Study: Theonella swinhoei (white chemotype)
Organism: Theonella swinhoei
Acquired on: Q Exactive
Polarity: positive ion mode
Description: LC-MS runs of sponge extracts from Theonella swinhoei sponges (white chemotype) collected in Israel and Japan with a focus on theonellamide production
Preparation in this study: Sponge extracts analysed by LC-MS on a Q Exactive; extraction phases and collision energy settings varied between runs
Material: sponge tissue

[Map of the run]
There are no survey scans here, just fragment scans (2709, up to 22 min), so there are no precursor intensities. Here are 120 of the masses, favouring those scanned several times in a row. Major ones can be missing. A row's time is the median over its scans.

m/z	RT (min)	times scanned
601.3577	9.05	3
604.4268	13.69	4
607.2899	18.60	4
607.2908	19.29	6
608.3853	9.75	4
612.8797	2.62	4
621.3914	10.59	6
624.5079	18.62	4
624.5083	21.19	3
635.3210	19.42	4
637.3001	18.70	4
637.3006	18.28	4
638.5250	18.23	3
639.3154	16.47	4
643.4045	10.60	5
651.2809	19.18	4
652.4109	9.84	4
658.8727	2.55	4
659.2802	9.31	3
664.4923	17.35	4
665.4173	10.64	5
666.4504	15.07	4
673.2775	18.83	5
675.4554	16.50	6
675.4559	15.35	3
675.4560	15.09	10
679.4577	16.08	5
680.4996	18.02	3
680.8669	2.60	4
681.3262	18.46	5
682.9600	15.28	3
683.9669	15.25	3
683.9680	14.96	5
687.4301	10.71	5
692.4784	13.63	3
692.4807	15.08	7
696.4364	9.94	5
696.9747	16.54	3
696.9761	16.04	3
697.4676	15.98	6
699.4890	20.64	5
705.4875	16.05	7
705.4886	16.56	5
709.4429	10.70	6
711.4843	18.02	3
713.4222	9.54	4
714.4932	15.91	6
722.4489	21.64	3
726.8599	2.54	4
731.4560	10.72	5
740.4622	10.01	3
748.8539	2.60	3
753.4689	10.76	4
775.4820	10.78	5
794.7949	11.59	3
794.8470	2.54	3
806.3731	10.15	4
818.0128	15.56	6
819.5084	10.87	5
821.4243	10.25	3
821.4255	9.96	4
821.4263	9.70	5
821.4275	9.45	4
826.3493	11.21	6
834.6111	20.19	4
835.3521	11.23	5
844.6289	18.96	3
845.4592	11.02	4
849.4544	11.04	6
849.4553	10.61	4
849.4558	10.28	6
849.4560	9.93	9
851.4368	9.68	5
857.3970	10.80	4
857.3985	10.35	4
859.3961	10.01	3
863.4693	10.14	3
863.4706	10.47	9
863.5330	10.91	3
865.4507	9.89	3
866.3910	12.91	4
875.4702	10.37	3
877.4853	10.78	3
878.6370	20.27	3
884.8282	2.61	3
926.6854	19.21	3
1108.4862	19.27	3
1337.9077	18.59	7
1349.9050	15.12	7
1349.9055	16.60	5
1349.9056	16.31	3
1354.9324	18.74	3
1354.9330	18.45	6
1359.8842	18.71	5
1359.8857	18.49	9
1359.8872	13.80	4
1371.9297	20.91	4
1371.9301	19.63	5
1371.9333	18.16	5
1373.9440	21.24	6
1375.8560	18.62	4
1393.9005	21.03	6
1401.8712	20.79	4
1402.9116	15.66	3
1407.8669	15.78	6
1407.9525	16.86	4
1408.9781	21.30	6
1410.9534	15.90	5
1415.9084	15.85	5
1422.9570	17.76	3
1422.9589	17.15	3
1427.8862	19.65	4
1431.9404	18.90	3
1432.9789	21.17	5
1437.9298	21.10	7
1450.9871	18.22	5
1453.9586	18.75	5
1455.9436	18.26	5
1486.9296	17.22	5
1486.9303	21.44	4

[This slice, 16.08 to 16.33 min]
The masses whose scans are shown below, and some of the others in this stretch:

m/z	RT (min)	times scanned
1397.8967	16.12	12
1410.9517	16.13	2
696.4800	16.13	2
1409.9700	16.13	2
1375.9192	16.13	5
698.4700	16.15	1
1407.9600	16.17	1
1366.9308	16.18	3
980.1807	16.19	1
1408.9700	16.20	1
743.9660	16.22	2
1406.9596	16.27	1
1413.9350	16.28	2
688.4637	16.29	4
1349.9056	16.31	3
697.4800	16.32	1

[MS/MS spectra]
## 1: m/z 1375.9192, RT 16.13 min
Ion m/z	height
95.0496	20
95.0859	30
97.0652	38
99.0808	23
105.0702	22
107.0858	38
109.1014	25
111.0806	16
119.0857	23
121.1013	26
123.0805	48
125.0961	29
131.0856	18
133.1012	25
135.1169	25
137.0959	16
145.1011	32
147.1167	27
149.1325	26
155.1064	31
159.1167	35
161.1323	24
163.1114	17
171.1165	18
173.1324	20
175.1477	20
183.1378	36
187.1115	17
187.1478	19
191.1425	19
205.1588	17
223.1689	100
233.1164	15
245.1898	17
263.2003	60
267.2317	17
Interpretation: Ion formula probably C77H131O20+. Confidence 0.83.
Peak assignments:
  95.0496: C6H7O+
  95.0859: C7H11+
  97.0652: C6H9O+
  99.0808: C6H11O+
  105.0702: C8H9+
  107.0858: C8H11+
  109.1014: C8H13+
  111.0806: C7H11O+
  119.0857: C9H11+
  121.1013: C9H13+
  123.0805: C8H11O+
  125.0961: C8H13O+
  131.0856: C10H11+
  133.1012: C10H13+
  135.1169: C10H15+
  137.0959: C9H13O+
  145.1011: C11H13+
  147.1167: C11H15+
  149.1325: C11H17+
  155.1064: C9H15O2+
  159.1167: C12H15+
  161.1323: C12H17+
  163.1114: C11H15O+
  173.1324: C13H17+
  183.1378: C11H19O2+
  187.1115: C13H15O+
  205.1588: C14H21O+
  267.2317: C17H31O2+

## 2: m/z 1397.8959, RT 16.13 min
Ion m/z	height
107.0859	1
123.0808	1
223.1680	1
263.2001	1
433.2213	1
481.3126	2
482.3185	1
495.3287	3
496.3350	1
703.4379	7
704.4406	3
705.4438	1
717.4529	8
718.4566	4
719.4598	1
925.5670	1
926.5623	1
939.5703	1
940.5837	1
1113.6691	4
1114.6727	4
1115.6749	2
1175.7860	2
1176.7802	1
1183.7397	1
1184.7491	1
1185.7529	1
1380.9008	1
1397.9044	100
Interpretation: Likely formula C77H130O20 ([M+Na]+, ion C77H130NaO20+). Confidence 0.73.
Candidates for C77H130O20 [M+Na]+, with the chance of each:
  Swinholide B, COC1CC(O)CC(O)C(C)C(C(C)C(O)C(C)CCC2CC(OC)CC(C)O2)OC(=O)C=CC(C)=CCC(O)CC2CC=CC(CC(OC)C(C)C(O)CC(O)C(C)C(C(C)C(O)C(C)CCC3CC(OC)CC(C)O3)OC(=O)C=CC(C)=CCC(O)CC3CC=CC(C1)O3)O2 6%
  COC1CC(C)OC(CCC(C)C(O)C(C)C2CC(O)CC(O)C(C)C(OC)CC3CC=CC(CC(O)CC=C(C)C=CC(=O)OC(C(C)CCC4CC(OC)CC(C)O4)C(C)C(O)C(C)C(O)CC(O)C(C)C(OC)CC4CC=CC(CC(O)CC=C(C)C=CC(=O)O2)O4)O3)C1 6%
  Swinholide C/G, COC1CC(C)OC(CCC(C)C(O)C(C)C2OC(=O)C=CC(C)=CCC(O)CC3C=CCC(CC(OC)C(C)C(O)CC(O)C(C)C(C(C)C(O)C(C)CCC4CC(O)CC(C)O4)OC(=O)C=CC(C)=CCC(O)CC4C=CCC(CC(OC)C(C)C(O)CC(O)C2C)O4)O3)C1 6%
  swinholide G, COC1CC(C)OC(CCC(C)C(O)C(C)C2CC(O)CC(O)C(C)C(OC)CC3CC=CC(CC(O)CC=C(C)C=CC(=O)OC(C(C)C(O)C(C)CCC4CC(OC)CC(C)O4)C(C)C(O)CC(O)C(C)C(OC)CC4CC=CC(CC(O)CC=C(C)C=CC(=O)O2)O4)O3)C1 6%
  swinholide D, COC1CC(C)OC(CCC(C)C(O)C(C)C2OC(=O)C=CC(C)=CCC(O)CC3C=CCC(CC(OC)C(C)C(O)CC(O)C(C)C(C(C)C(O)C(C)CCC4CC(OC)CC(C)O4)OC(=O)C=CC(C)=CCC(O)CC4C=CCC(CC(O)C(C)C(O)CC(O)C2C)O4)O3)C1 3%
  not listed 73%
Peak assignments:
  107.0859: C8H11+
  123.0808: C8H11O+
  223.1680: C12H24NaO2+
  263.2001: C15H28NaO2+
  433.2213: C22H34NaO7+
  481.3126: C34H41O2+
  495.3287: C35H43O2+
  1113.6691: C60H98NaO17+
  1114.6727: C58H98O20+•
  1397.9044: C77H130NaO20+ precursor

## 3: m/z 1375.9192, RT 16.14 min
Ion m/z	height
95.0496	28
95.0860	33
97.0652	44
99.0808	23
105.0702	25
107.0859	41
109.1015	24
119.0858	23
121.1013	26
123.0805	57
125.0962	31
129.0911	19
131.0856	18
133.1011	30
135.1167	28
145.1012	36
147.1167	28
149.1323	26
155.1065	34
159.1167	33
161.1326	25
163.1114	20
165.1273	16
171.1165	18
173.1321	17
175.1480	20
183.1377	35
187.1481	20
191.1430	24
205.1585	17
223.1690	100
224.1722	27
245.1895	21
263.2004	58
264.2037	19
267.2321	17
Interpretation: Ion formula probably C77H131O20+. Confidence 0.83.
Peak assignments:
  95.0496: C6H7O+
  95.0860: C7H11+
  97.0652: C6H9O+
  99.0808: C6H11O+
  105.0702: C8H9+
  107.0859: C8H11+
  109.1015: C8H13+
  119.0858: C9H11+
  121.1013: C9H13+
  123.0805: C8H11O+
  125.0962: C8H13O+
  129.0911: C7H13O2+
  131.0856: C10H11+
  133.1011: C10H13+
  135.1167: C10H15+
  145.1012: C11H13+
  147.1167: C11H15+
  149.1323: C11H17+
  155.1065: C9H15O2+
  159.1167: C12H15+
  161.1326: C12H17+
  165.1273: C11H17O+
  171.1165: C13H15+
  175.1480: C13H19+
  183.1377: C11H19O2+
  187.1481: C14H19+
  191.1430: C13H19O+
  205.1585: C14H21O+
  267.2321: C17H31O2+

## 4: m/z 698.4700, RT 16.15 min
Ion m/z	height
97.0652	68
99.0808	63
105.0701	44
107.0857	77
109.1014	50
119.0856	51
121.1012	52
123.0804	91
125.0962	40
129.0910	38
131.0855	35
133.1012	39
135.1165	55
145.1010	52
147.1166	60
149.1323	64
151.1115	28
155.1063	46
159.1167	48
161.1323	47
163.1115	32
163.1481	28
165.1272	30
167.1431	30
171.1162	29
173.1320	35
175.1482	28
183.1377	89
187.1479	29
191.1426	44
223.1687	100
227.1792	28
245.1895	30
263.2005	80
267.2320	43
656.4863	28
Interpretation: By mass alone: 163.1481 C12H19+, 133.1012 C10H13+, 131.0855 C10H11+, 121.1012 C9H13+, 119.0856 C9H11+, 109.1014 C8H13+, 107.0857 C8H11+, 105.0701 C8H9+, 99.0808 C6H11O+, 97.0652 C6H9O+. Formula: undetermined. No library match.

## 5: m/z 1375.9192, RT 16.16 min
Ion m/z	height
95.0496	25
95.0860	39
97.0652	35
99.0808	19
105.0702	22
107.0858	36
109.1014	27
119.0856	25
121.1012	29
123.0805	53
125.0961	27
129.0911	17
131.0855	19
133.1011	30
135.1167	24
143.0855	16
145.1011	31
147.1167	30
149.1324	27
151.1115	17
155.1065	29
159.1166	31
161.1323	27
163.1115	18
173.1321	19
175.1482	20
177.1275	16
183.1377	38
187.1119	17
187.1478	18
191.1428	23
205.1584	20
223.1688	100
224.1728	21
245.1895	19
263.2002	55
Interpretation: Ion formula probably C77H131O20+. Confidence 0.83.
Peak assignments:
  95.0496: C6H7O+
  95.0860: C7H11+
  97.0652: C6H9O+
  99.0808: C6H11O+
  105.0702: C8H9+
  107.0858: C8H11+
  109.1014: C8H13+
  119.0856: C9H11+
  121.1012: C9H13+
  123.0805: C8H11O+
  125.0961: C8H13O+
  129.0911: C7H13O2+
  131.0855: C10H11+
  133.1011: C10H13+
  135.1167: C10H15+
  143.0855: C11H11+
  145.1011: C11H13+
  147.1167: C11H15+
  149.1324: C11H17+
  151.1115: C10H15O+
  155.1065: C9H15O2+
  159.1166: C12H15+
  161.1323: C12H17+
  163.1115: C11H15O+
  175.1482: C13H19+
  177.1275: C12H17O+
  183.1377: C11H19O2+
  187.1119: C13H15O+

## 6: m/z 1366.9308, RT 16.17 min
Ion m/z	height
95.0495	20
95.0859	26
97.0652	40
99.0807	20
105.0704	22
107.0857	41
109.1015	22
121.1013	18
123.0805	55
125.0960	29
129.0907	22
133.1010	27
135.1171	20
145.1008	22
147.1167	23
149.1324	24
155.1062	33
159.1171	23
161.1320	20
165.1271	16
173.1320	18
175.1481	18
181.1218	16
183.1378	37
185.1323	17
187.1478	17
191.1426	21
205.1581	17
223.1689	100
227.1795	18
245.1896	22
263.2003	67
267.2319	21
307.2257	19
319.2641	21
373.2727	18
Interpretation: By mass alone: 159.1171 C12H15+, 149.1324 C11H17+, 147.1167 C11H15+, 135.1171 C10H15+, 121.1013 C9H13+, 109.1015 C8H13+, 107.0857 C8H11+, 105.0704 C8H9+, 99.0807 C6H11O+, 97.0652 C6H9O+, 95.0859 C7H11+, 95.0495 C6H7O+. Formula: undetermined. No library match.

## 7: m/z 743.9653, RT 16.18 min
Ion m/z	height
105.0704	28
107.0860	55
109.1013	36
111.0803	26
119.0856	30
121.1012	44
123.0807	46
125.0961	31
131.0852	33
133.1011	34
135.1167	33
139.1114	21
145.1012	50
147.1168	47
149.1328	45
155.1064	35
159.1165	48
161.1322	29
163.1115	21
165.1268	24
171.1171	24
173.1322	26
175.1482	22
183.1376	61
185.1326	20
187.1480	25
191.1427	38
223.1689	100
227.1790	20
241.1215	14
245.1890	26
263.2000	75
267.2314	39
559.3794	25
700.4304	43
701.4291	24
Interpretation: By mass alone: 171.1171 C13H15+, 149.1328 C11H17+, 147.1168 C11H15+, 145.1012 C11H13+, 135.1167 C10H15+, 133.1011 C10H13+, 121.1012 C9H13+, 119.0856 C9H11+, 109.1013 C8H13+, 107.0860 C8H11+, 105.0704 C8H9+. Formula: undetermined. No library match.

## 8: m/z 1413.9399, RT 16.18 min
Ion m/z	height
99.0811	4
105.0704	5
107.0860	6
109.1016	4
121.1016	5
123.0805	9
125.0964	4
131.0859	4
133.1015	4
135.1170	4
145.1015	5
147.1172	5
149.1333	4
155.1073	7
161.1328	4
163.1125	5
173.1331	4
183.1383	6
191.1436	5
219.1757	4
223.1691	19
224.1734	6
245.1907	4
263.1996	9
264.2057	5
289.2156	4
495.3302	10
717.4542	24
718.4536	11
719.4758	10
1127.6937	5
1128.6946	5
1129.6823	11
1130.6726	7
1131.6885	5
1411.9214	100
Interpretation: By mass alone: 155.1073 C9H15O2+, 121.1016 C9H13+, 107.0860 C8H11+. Formula: undetermined. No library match.

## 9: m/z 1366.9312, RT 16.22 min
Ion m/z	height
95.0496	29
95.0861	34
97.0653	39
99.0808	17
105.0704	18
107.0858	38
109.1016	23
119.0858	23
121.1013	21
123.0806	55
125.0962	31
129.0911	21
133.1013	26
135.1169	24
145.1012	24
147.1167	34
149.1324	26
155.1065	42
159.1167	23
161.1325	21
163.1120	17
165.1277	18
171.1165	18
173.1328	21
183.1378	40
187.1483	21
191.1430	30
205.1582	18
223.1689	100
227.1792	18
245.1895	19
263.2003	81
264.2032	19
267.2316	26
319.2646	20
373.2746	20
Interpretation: By mass alone: 173.1328 C13H17+, 161.1325 C12H17+, 149.1324 C11H17+, 147.1167 C11H15+, 145.1012 C11H13+, 135.1169 C10H15+, 133.1013 C10H13+, 121.1013 C9H13+, 119.0858 C9H11+, 109.1016 C8H13+, 107.0858 C8H11+, 105.0704 C8H9+, 99.0808 C6H11O+, 97.0653 C6H9O+, 95.0861 C7H11+, 95.0496 C6H7O+. Formula: undetermined. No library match.

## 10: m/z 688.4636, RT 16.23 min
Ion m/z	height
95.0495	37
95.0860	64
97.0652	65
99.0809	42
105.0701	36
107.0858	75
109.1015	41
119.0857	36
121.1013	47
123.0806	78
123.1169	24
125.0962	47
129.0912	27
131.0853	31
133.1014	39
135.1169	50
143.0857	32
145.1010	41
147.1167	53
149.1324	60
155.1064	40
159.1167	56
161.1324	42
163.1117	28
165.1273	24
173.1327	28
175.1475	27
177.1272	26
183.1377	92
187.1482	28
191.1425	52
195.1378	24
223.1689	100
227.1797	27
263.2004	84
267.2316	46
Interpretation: By mass alone: 173.1327 C13H17+, 149.1324 C11H17+, 145.1010 C11H13+, 143.0857 C11H11+, 135.1169 C10H15+, 133.1014 C10H13+, 131.0853 C10H11+, 123.1169 C9H15+, 121.1013 C9H13+, 119.0857 C9H11+, 109.1015 C8H13+, 107.0858 C8H11+, 105.0701 C8H9+, 99.0809 C6H11O+, 97.0652 C6H9O+, 95.0860 C7H11+, 95.0495 C6H7O+. Formula: undetermined. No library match.

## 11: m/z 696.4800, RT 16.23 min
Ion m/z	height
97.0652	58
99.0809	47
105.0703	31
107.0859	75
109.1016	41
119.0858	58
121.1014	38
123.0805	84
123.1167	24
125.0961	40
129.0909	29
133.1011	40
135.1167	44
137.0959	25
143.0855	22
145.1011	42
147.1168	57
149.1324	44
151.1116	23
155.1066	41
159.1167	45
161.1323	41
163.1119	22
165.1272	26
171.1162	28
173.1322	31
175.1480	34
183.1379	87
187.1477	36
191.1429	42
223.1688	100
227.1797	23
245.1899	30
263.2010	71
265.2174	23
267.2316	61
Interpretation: By mass alone: 159.1167 C12H15+, 149.1324 C11H17+, 147.1168 C11H15+, 145.1011 C11H13+, 143.0855 C11H11+, 135.1167 C10H15+, 133.1011 C10H13+, 123.1167 C9H15+, 121.1014 C9H13+, 119.0858 C9H11+, 109.1016 C8H13+, 107.0859 C8H11+, 105.0703 C8H9+, 99.0809 C6H11O+, 97.0652 C6H9O+. Formula candidates: C37H66N3O9+, score 0.15. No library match.

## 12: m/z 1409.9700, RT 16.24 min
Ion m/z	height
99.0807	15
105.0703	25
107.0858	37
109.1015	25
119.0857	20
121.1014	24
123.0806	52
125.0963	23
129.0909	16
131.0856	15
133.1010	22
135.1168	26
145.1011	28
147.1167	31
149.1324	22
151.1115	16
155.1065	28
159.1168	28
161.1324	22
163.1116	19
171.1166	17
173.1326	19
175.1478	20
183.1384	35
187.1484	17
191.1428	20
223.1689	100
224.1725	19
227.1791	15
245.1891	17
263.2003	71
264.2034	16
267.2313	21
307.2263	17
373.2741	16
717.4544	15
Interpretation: Ion formula probably C77H137N2O20+. This ion alone may not settle the call. Confidence 0.76.
Peak assignments:
  99.0807: C6H11O+
  105.0703: C8H9+
  107.0858: C8H11+
  109.1015: C8H13+
  119.0857: C9H11+
  121.1014: C9H13+
  123.0806: C8H11O+
  125.0963: C8H13O+
  129.0909: C7H13O2+
  131.0856: C10H11+
  133.1010: C10H13+
  135.1168: C10H15+
  145.1011: C11H13+
  147.1167: C11H15+
  149.1324: C11H17+
  151.1115: C10H15O+
  155.1065: C9H15O2+
  159.1168: C12H15+
  161.1324: C12H17+
  163.1116: C11H15O+
  171.1166: C13H15+
  173.1326: C13H17+
  183.1384: C11H19O2+
  187.1484: C14H19+
  373.2741: C24H37O3+

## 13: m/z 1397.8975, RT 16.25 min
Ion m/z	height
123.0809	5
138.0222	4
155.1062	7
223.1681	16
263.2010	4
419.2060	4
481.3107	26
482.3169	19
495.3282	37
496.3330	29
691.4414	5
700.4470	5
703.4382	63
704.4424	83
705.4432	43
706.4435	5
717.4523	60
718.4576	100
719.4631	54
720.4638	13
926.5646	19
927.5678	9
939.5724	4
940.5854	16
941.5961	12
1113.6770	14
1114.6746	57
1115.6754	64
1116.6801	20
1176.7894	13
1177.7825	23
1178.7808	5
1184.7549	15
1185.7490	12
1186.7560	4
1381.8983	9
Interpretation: Ion formula probably C77H130NaO20+. Some main peaks are unassigned, so the spectrum may be mixed.

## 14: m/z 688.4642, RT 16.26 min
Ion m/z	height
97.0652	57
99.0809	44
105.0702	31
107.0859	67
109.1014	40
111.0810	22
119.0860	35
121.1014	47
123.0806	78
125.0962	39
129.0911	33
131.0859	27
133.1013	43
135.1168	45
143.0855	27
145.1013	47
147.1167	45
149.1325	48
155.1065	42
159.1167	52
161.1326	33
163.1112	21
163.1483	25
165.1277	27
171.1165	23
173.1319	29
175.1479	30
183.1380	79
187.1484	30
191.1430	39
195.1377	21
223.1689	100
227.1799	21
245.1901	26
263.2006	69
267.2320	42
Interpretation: By mass alone: 163.1483 C12H19+, 161.1326 C12H17+, 149.1325 C11H17+, 147.1167 C11H15+, 145.1013 C11H13+, 143.0855 C11H11+, 135.1168 C10H15+, 133.1013 C10H13+, 131.0859 C10H11+, 121.1014 C9H13+, 119.0860 C9H11+, 111.0810 C7H11O+, 109.1014 C8H13+, 107.0859 C8H11+, 105.0702 C8H9+, 99.0809 C6H11O+, 97.0652 C6H9O+. Formula: undetermined. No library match.

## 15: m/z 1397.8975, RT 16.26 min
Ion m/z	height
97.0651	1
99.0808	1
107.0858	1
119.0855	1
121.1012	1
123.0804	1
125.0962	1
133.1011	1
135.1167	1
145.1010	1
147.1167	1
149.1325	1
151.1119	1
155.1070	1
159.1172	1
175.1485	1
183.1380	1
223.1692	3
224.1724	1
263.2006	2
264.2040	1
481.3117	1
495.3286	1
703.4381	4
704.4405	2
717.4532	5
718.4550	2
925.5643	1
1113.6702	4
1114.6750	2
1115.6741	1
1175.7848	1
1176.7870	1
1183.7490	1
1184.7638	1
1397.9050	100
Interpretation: Likely formula C77H130O20 ([M+Na]+, ion C77H130NaO20+). A better scan would help confirm this. Confidence 0.74.
Candidates for C77H130O20 [M+Na]+, with the chance of each:
  COC1CC(C)OC(CCC(C)C(O)C(C)C2CC(O)CC(O)C(C)C(OC)CC3CC=CC(CC(O)CC=C(C)C=CC(=O)OC(C(C)CCC4CC(OC)CC(C)O4)C(C)C(O)C(C)C(O)CC(O)C(C)C(OC)CC4CC=CC(CC(O)CC=C(C)C=CC(=O)O2)O4)O3)C1 16%
  Swinholide B, COC1CC(O)CC(O)C(C)C(C(C)C(O)C(C)CCC2CC(OC)CC(C)O2)OC(=O)C=CC(C)=CCC(O)CC2CC=CC(CC(OC)C(C)C(O)CC(O)C(C)C(C(C)C(O)C(C)CCC3CC(OC)CC(C)O3)OC(=O)C=CC(C)=CCC(O)CC3CC=CC(C1)O3)O2 10%
  swinholide G, COC1CC(C)OC(CCC(C)C(O)C(C)C2CC(O)CC(O)C(C)C(OC)CC3CC=CC(CC(O)CC=C(C)C=CC(=O)OC(C(C)C(O)C(C)CCC4CC(OC)CC(C)O4)C(C)C(O)CC(O)C(C)C(OC)CC4CC=CC(CC(O)CC=C(C)C=CC(=O)O2)O4)O3)C1 8%
  Swinholide C/G, COC1CC(C)OC(CCC(C)C(O)C(C)C2OC(=O)C=CC(C)=CCC(O)CC3C=CCC(CC(OC)C(C)C(O)CC(O)C(C)C(C(C)C(O)C(C)CCC4CC(O)CC(C)O4)OC(=O)C=CC(C)=CCC(O)CC4C=CCC(CC(OC)C(C)C(O)CC(O)C2C)O4)O3)C1 7%
  not listed 59%
Peak assignments:
  97.0651: C6H9O+
  99.0808: C6H11O+
  107.0858: C8H11+
  119.0855: C9H11+
  121.1012: C9H13+
  123.0804: C8H11O+
  125.0962: C8H13O+
  133.1011: C10H13+
  135.1167: C10H15+
  145.1010: C11H13+
  147.1167: C11H15+
  149.1325: C11H17+
  151.1119: C10H15O+
  155.1070: C9H15O2+
  159.1172: C12H15+
  175.1485: C13H19+
  183.1380: C11H19O2+
  223.1692: C14H23O2+
  263.2006: C17H27O2+
  495.3286: C35H43O2+
  925.5643: C51H82NaO13+
  1113.6702: C60H98NaO17+
  1176.7870: C64H113NaO17+•
  1183.7490: C65H108NaO17+
  1397.9050: C77H130NaO20+ precursor

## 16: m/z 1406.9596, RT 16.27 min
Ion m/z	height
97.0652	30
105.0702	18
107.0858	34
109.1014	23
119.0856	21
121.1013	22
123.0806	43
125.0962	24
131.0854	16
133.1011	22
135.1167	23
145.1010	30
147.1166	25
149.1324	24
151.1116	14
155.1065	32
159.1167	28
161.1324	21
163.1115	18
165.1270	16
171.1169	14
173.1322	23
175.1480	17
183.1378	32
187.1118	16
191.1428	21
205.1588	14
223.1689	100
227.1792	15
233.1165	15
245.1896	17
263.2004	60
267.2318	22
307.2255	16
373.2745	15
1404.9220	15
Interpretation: Ion formula probably C78H136NO20+. Confidence 0.51.
Peak assignments:
  97.0652: C6H9O+
  105.0702: C8H9+
  107.0858: C8H11+
  109.1014: C8H13+
  119.0856: C9H11+
  121.1013: C9H13+
  123.0806: C8H11O+
  125.0962: C8H13O+
  131.0854: C10H11+
  133.1011: C10H13+
  135.1167: C10H15+
  145.1010: C11H13+
  147.1166: C11H15+
  149.1324: C11H17+
  151.1116: C10H15O+
  155.1065: C9H15O2+
  159.1167: C12H15+
  161.1324: C12H17+
  163.1115: C11H15O+
  171.1169: C13H15+
  173.1322: C13H17+
  175.1480: C13H19+
  183.1378: C11H19O2+
  187.1118: C13H15O+
  205.1588: C14H21O+
  267.2318: C17H31O2+
  373.2745: C24H37O3+

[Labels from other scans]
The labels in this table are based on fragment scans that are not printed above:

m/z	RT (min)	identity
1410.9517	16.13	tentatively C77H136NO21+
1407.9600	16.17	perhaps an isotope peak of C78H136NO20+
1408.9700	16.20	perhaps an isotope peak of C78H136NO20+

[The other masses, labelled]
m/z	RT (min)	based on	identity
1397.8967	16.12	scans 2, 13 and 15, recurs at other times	probably C77H130O20 [M+Na]+ (perhaps background, or a peak's tail)
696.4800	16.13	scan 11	no label
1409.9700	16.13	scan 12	tentatively C77H137N2O20+
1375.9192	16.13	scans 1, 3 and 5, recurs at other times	tentatively C77H131O20+ (perhaps background, or a peak's tail)
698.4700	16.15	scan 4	no label
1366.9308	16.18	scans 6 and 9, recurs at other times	no label (perhaps background, or a peak's tail)
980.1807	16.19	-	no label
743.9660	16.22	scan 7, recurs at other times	no label (perhaps background, or a peak's tail)
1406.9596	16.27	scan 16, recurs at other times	tentatively C78H136NO20+ (perhaps background, or a peak's tail)
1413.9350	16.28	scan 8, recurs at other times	no label (perhaps background, or a peak's tail)
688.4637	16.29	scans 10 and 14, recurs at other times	no label (perhaps background, or a peak's tail)
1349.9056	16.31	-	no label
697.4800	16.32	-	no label